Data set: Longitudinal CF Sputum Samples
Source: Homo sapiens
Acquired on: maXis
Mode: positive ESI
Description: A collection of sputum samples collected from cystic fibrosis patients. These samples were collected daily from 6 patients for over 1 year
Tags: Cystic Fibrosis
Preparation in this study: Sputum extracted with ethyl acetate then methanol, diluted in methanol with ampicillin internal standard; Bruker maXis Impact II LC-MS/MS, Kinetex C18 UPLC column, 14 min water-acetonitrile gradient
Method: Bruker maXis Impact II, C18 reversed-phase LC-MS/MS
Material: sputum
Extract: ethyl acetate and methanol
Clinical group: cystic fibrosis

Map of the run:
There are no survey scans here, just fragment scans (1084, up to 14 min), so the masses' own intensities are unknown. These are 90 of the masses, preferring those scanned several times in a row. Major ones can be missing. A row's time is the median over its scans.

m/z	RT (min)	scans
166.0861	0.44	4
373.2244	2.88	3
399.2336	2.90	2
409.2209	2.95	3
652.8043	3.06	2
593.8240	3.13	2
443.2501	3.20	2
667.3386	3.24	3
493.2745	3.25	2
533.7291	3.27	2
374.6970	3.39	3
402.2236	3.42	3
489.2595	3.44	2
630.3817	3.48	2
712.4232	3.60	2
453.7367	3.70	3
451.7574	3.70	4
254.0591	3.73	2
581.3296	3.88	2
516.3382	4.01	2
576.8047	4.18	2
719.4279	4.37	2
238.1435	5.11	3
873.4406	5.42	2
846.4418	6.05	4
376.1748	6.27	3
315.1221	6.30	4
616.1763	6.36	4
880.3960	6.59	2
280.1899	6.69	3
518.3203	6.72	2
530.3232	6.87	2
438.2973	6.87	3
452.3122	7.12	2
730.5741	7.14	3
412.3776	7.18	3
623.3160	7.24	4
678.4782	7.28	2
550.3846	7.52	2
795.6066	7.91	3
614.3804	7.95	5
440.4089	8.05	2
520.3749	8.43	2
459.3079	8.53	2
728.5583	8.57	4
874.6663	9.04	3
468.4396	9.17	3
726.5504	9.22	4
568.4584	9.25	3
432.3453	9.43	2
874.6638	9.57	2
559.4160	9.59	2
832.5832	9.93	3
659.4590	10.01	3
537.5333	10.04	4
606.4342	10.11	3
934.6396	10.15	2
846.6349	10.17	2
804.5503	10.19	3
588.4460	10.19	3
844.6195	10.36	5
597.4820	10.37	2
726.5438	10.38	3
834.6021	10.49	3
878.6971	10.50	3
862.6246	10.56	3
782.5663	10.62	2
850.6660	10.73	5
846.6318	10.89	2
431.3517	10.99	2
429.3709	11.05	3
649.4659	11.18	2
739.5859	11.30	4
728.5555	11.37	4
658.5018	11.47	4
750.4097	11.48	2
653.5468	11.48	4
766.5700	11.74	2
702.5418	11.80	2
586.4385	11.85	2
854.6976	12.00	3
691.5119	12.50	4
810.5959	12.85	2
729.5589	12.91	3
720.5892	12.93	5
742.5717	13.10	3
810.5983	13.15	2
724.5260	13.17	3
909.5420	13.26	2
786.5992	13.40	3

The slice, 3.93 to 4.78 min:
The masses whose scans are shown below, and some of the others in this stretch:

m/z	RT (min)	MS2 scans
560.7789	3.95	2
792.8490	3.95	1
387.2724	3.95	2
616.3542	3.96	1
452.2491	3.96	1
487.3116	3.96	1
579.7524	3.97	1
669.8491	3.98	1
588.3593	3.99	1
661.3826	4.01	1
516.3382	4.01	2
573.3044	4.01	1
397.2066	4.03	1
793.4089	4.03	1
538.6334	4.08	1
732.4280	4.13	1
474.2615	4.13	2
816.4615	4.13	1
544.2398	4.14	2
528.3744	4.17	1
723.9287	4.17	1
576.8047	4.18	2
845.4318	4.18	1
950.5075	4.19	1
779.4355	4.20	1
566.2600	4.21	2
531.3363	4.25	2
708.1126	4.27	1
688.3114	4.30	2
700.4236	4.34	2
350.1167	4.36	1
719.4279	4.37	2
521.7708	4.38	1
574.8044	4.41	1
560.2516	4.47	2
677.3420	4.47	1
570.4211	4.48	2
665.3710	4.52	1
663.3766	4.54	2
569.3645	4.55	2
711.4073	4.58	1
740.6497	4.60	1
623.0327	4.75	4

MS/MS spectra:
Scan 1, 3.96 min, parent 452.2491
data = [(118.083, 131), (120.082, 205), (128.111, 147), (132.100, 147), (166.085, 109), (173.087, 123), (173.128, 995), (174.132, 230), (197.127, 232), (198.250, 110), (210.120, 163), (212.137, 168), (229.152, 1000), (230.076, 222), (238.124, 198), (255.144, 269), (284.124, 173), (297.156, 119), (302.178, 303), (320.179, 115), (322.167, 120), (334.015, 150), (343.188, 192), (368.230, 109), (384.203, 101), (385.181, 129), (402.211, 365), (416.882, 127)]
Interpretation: Tentative composition C20H38NO10+. The call may need more than this one scan. Much of the strong signal is not assigned to this ion.

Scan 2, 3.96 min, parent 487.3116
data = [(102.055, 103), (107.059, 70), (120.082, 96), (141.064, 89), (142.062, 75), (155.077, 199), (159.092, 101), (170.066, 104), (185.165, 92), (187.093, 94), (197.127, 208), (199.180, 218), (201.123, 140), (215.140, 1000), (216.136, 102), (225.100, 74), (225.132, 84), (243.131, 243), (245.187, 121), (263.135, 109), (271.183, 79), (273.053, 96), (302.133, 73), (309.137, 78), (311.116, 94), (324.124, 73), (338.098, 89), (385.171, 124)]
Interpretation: C23H43N4O7+; most likely C23H42N4O7 as [M+H]+. No structure assigned. A better scan would help confirm this.
Peaks:
- 102.055 = C4H8NO2+
- 159.092 = C10H11N2+
- 170.066 = C4H12NO6+
- 185.165 = C10H21N2O+
- 197.127 = C10H17N2O2+
- 199.180 = C11H23N2O+
- 201.123 = C9H17N2O3+
- 225.132 = C9H21O6+
- 245.187 = C15H23N3+•
- 263.135 = C9H19N4O5+
- 302.133 = C12H20N3O6+

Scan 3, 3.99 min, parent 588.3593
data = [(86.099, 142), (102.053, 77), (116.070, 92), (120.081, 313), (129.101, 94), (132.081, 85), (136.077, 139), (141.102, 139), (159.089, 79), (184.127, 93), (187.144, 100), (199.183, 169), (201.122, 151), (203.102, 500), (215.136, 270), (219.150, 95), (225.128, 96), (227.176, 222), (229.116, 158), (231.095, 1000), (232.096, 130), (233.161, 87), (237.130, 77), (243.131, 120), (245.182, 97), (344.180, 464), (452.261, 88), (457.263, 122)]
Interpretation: Tentative composition C27H50N5O9+.
Peaks:
- 116.070 = C5H10NO2+
- 120.081 = C8H10N+
- 132.081 = C9H10N+
- 141.102 = C7H13N2O+
- 187.144 = C9H19N2O2+
- 203.102 = C8H15N2O4+
- 219.150 = C13H19N2O+
- 225.128 = C16H17O+
- 227.176 = C12H23N2O2+
- 229.116 = C8H15N5O3+•
- 231.095 = C7H13N5O4+•
- 233.161 = C9H21N4O3+
- 344.180 = C15H26N3O6+
- 457.263 = C21H37N4O7+

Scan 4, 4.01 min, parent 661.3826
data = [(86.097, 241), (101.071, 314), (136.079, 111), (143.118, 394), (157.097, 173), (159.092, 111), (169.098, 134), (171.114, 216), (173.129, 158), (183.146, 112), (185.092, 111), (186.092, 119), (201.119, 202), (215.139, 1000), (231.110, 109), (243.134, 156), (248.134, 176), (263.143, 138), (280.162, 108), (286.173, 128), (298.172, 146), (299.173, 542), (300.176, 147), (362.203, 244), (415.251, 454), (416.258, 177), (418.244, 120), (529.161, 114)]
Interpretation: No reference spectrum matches. No confident formula. Small ions: 159.092 C10H11N2+, 157.097 C7H13N2O2+, 143.118 C7H15N2O+, 101.071 C4H9N2O+, 86.097 C5H12N+.

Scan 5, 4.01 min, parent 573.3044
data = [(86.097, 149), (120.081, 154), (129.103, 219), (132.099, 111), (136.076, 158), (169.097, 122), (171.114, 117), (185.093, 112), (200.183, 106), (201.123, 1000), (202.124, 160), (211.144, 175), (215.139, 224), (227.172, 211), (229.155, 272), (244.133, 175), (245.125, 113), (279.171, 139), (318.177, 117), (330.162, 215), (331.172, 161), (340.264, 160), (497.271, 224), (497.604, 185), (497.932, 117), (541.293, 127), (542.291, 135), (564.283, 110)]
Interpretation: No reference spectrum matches. No confident formula. Small ions: 169.097 C8H13N2O2+, 136.076 C8H10NO+, 120.081 C8H10N+.

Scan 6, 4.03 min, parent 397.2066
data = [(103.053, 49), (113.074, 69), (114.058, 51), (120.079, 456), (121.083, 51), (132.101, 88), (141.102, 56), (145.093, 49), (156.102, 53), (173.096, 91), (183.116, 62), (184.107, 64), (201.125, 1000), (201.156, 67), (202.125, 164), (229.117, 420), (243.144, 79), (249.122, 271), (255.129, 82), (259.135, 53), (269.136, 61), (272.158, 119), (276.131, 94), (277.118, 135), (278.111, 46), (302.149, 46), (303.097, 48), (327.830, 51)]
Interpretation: Tentative composition C18H29N4O6+. A better scan would help confirm this.
Peaks:
- 132.101 = C6H14NO2+
- 141.102 = C7H13N2O+
- 156.102 = C8H14NO2+
- 173.096 = C12H13O+
- 183.116 = C14H15+
- 184.107 = C8H14N3O2+
- 201.125 = C12H15N3+•
- 229.117 = C10H17N2O4+
- 243.144 = C10H19N4O3+
- 249.122 = C13H17N2O3+
- 255.129 = C7H19N4O6+
- 277.118 = C14H17N2O4+
- 302.149 = C16H20N3O3+

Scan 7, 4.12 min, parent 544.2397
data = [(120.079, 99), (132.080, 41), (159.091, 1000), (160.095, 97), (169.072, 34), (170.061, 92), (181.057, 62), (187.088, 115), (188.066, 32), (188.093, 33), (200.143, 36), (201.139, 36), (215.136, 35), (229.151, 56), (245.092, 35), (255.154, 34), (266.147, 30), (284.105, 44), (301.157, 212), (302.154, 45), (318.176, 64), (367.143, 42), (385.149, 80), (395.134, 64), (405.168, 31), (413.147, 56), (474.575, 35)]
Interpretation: C26H34N5O8+; most likely C26H33N5O8 as [M+H]+. No structure assigned.
Peaks:
- 132.080 = C9H10N+
- 159.091 = C10H11N2+
- 318.176 = C12H24N5O5+
- 367.143 = C24H19N2O2+
- 385.149 = C19H21N4O5+
- 395.134 = C20H19N4O5+

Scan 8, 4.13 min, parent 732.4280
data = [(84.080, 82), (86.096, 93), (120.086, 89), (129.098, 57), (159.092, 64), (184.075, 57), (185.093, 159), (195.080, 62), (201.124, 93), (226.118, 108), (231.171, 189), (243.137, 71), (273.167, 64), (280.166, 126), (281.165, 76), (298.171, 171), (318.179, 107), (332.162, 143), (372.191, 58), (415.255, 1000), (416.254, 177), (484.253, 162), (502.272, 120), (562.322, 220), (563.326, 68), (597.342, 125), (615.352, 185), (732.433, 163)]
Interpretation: C36H58N7O9+; most likely C36H57N7O9 as [M+H]+. No structure assigned. A better scan would help confirm this.
Peaks:
- 84.080 = C5H10N+
- 86.096 = C5H12N+
- 159.092 = C10H11N2+
- 195.080 = C14H11O+
- 201.124 = C9H17N2O3+
- 226.118 = C10H16N3O3+
- 231.171 = C14H21N3+•
- 243.137 = C16H19O2+
- 273.167 = C10H21N6O3+
- 280.166 = C14H22N3O3+
- 281.165 = C18H21N2O+
- 298.171 = C9H24N5O6+
- 332.162 = C18H18N7+
- 415.255 = C19H35N4O6+
- 416.254 = C23H34N3O4+
- 502.272 = C21H38N6O8+•
- 562.322 = C28H44N5O7+
- 732.433 = precursor

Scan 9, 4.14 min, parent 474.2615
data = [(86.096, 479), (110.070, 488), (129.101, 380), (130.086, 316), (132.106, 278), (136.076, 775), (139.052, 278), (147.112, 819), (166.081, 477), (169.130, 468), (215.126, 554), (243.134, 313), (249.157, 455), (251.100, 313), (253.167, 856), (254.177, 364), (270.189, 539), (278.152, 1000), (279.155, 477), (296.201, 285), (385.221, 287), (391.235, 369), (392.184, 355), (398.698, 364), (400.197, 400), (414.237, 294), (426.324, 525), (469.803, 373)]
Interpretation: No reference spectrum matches. No confident formula. Small ions: 147.112 C6H15N2O2+, 136.076 C8H10NO+, 130.086 C6H12NO2+, 110.070 C5H8N3+, 86.096 C5H12N+.

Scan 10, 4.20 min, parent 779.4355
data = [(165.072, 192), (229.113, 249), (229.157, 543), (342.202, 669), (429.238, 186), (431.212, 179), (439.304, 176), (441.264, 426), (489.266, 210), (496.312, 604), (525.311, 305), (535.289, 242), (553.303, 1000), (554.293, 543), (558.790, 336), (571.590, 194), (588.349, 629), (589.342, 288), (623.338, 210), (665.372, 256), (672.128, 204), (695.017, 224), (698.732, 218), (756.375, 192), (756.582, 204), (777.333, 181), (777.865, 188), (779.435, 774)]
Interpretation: Tentative composition C37H60N7O11+. The selected precursor is its M+1 isotope peak.

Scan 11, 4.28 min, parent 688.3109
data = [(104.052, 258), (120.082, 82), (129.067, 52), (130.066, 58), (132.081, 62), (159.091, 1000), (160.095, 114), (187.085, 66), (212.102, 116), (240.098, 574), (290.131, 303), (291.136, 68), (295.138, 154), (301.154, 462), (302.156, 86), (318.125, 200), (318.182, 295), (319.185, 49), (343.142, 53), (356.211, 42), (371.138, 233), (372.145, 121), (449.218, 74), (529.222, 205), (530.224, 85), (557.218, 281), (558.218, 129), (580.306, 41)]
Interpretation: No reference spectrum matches. No confident formula. Small ions: 159.091 C10H11N2+, 132.081 C9H10N+, 130.066 C9H8N+.

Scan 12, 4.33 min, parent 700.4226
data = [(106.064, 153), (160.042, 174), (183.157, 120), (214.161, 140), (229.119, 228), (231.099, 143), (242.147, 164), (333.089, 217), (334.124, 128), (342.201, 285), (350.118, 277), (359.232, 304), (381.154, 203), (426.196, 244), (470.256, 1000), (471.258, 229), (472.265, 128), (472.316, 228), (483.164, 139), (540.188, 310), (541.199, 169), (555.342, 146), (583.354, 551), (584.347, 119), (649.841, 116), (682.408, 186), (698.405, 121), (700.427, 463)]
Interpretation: C32H58N7O10+; most likely C32H57N7O10 as [M+H]+. No structure assigned. A better scan would help confirm this.
Peaks:
- 106.064 = C7H8N+
- 229.119 = C11H13N6+
- 231.099 = C10H11N6O+
- 333.089 = C24H13O2+
- 342.201 = C16H28N3O5+
- 359.232 = C21H31N2O3+
- 426.196 = C18H28N5O7+
- 470.256 = C16H36N7O9+
- 472.265 = C22H38N3O8+
- 472.316 = C27H42N3O4+
- 555.342 = C30H45N5O5+•
- 682.408 = C32H56N7O9+ loss of H2O
- 700.427 = precursor

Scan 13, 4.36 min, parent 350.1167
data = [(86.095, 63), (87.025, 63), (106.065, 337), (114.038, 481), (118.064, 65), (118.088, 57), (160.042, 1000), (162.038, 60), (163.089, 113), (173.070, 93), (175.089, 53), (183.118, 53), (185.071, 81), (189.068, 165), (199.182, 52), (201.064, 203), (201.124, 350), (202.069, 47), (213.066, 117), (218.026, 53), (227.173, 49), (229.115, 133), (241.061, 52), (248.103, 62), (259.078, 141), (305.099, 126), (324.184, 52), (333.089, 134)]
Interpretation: [M+H]+ of C16H19N3O4S; probably Ampicillin, CC1(C)SC2C(NC(=O)C(N)c3ccccc3)C(=O)N2C1C(=O)O or a near isomer.
Peaks:
- 86.095 = C5H12N+
- 87.025 = C4H7S+
- 106.065 = C7H8N+
- 118.064 = C8H8N+
- 160.042 = C6H10NO2S+
- 163.089 = C6H15N2OS+
- 173.070 = C10H9N2O+
- 175.089 = C7H15N2OS+
- 185.071 = C11H9N2O+
- 189.068 = C7H13N2O2S+
- 213.066 = C12H9N2O2+
- 218.026 = C11H8NO2S+
- 241.061 = C13H9N2O3+
- 259.078 = C15H15O2S+ loss of CH5N3O2
- 333.089 = C16H17N2O4S+ loss of NH3

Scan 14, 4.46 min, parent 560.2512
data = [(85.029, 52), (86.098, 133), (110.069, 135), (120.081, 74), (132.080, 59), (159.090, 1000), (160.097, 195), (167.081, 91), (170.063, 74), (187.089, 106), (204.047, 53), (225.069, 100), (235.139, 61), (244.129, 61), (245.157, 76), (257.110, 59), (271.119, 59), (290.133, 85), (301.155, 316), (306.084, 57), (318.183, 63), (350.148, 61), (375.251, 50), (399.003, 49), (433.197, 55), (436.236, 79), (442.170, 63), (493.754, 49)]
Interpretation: Tentative composition C27H38N5O6S+. A better scan would help confirm this.

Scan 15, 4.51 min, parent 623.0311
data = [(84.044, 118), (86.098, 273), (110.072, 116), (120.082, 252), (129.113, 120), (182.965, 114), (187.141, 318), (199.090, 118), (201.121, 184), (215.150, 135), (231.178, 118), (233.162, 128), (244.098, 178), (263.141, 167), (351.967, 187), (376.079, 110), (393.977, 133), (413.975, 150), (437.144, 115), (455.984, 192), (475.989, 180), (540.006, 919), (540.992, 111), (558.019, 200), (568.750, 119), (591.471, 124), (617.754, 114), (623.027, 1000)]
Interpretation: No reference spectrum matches. No confident formula. Small ions: 129.113 C5H13N4+, 84.044 C4H6NO+.

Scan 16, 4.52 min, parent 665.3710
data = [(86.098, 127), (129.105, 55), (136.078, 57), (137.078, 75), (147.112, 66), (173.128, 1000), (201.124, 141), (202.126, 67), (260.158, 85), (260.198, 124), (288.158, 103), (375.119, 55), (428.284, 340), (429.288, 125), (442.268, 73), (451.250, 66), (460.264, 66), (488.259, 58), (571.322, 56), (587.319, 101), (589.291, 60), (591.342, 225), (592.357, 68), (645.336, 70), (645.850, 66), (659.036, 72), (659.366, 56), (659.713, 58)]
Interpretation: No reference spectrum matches. No confident formula. Small ions: 173.128 C8H17N2O2+, 147.112 C6H15N2O2+.

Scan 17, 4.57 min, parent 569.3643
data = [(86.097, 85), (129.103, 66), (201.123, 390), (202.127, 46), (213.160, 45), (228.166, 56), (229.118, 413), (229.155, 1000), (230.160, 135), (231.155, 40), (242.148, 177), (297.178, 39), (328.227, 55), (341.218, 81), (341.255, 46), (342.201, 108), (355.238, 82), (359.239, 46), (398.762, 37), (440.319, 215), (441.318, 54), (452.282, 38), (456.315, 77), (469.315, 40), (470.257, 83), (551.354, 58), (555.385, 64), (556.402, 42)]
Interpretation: Tentative composition C27H49N6O7+. A better scan would help confirm this.
Peaks:
- 86.097 = C5H12N+
- 129.103 = C6H13N2O+
- 201.123 = C9H17N2O3+
- 213.160 = C11H21N2O2+
- 229.118 = C10H17N2O4+
- 229.155 = C11H21N2O3+
- 231.155 = C8H19N6O2+
- 242.148 = C9H18N6O2+•
- 328.227 = C21H30NO2+
- 341.218 = C16H29N4O4+
- 342.201 = C16H28N3O5+
- 359.239 = C15H31N6O4+
- 456.315 = C22H42N5O5+
- 551.354 = C27H47N6O6+ loss of H2O

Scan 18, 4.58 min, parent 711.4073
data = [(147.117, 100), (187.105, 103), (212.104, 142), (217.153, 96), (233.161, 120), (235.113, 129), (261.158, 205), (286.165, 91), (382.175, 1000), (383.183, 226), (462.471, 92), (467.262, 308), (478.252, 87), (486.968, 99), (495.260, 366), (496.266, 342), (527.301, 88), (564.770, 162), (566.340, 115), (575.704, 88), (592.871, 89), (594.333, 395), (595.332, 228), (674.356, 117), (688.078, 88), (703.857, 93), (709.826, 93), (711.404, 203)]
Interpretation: Tentative composition C37H55N6O8+.
Peaks:
- 147.117 = C11H15+
- 233.161 = C9H21N4O3+
- 382.175 = C21H24N3O4+
- 478.252 = C24H36N3O7+
- 495.260 = C27H35N4O5+
- 566.340 = C29H48N3O8+
- 594.333 = C28H46N6O8+•
- 711.404 = precursor

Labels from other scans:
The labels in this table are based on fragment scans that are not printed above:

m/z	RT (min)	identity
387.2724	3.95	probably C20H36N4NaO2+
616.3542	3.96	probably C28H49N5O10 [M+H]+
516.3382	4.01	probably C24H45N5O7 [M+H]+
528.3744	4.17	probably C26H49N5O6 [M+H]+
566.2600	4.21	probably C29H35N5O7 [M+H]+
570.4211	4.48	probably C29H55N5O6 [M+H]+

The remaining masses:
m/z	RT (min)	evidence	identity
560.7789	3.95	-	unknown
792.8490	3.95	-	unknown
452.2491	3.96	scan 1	tentatively C20H38NO10+ (the spectrum may be mixed)
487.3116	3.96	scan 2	probably C23H42N4O7 [M+H]+
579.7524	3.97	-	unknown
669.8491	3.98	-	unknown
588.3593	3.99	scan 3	tentatively C27H50N5O9+
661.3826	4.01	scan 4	unknown
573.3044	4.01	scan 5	unknown
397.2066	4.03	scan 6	tentatively C18H29N4O6+
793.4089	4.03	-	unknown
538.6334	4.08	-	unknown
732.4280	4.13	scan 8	probably C36H57N7O9 [M+H]+
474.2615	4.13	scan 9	unknown
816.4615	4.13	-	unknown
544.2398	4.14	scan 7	probably C26H33N5O8 [M+H]+
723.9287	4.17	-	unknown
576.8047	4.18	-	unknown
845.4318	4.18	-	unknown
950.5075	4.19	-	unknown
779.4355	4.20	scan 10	perhaps an isotope peak of C37H60N7O11+
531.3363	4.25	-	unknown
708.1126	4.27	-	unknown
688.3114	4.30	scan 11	unknown
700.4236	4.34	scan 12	probably C32H57N7O10 [M+H]+
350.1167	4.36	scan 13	likely Ampicillin or an isomer, C16H19N3O4S [M+H]+
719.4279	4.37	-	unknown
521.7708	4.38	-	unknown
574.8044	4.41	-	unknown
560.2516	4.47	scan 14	tentatively C27H38N5O6S+
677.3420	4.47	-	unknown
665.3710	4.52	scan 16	unknown
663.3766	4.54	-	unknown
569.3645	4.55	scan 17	tentatively C27H49N6O7+
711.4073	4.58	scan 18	tentatively C37H55N6O8+
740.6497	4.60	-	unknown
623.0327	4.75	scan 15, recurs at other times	unknown (perhaps background, or a peak's tail)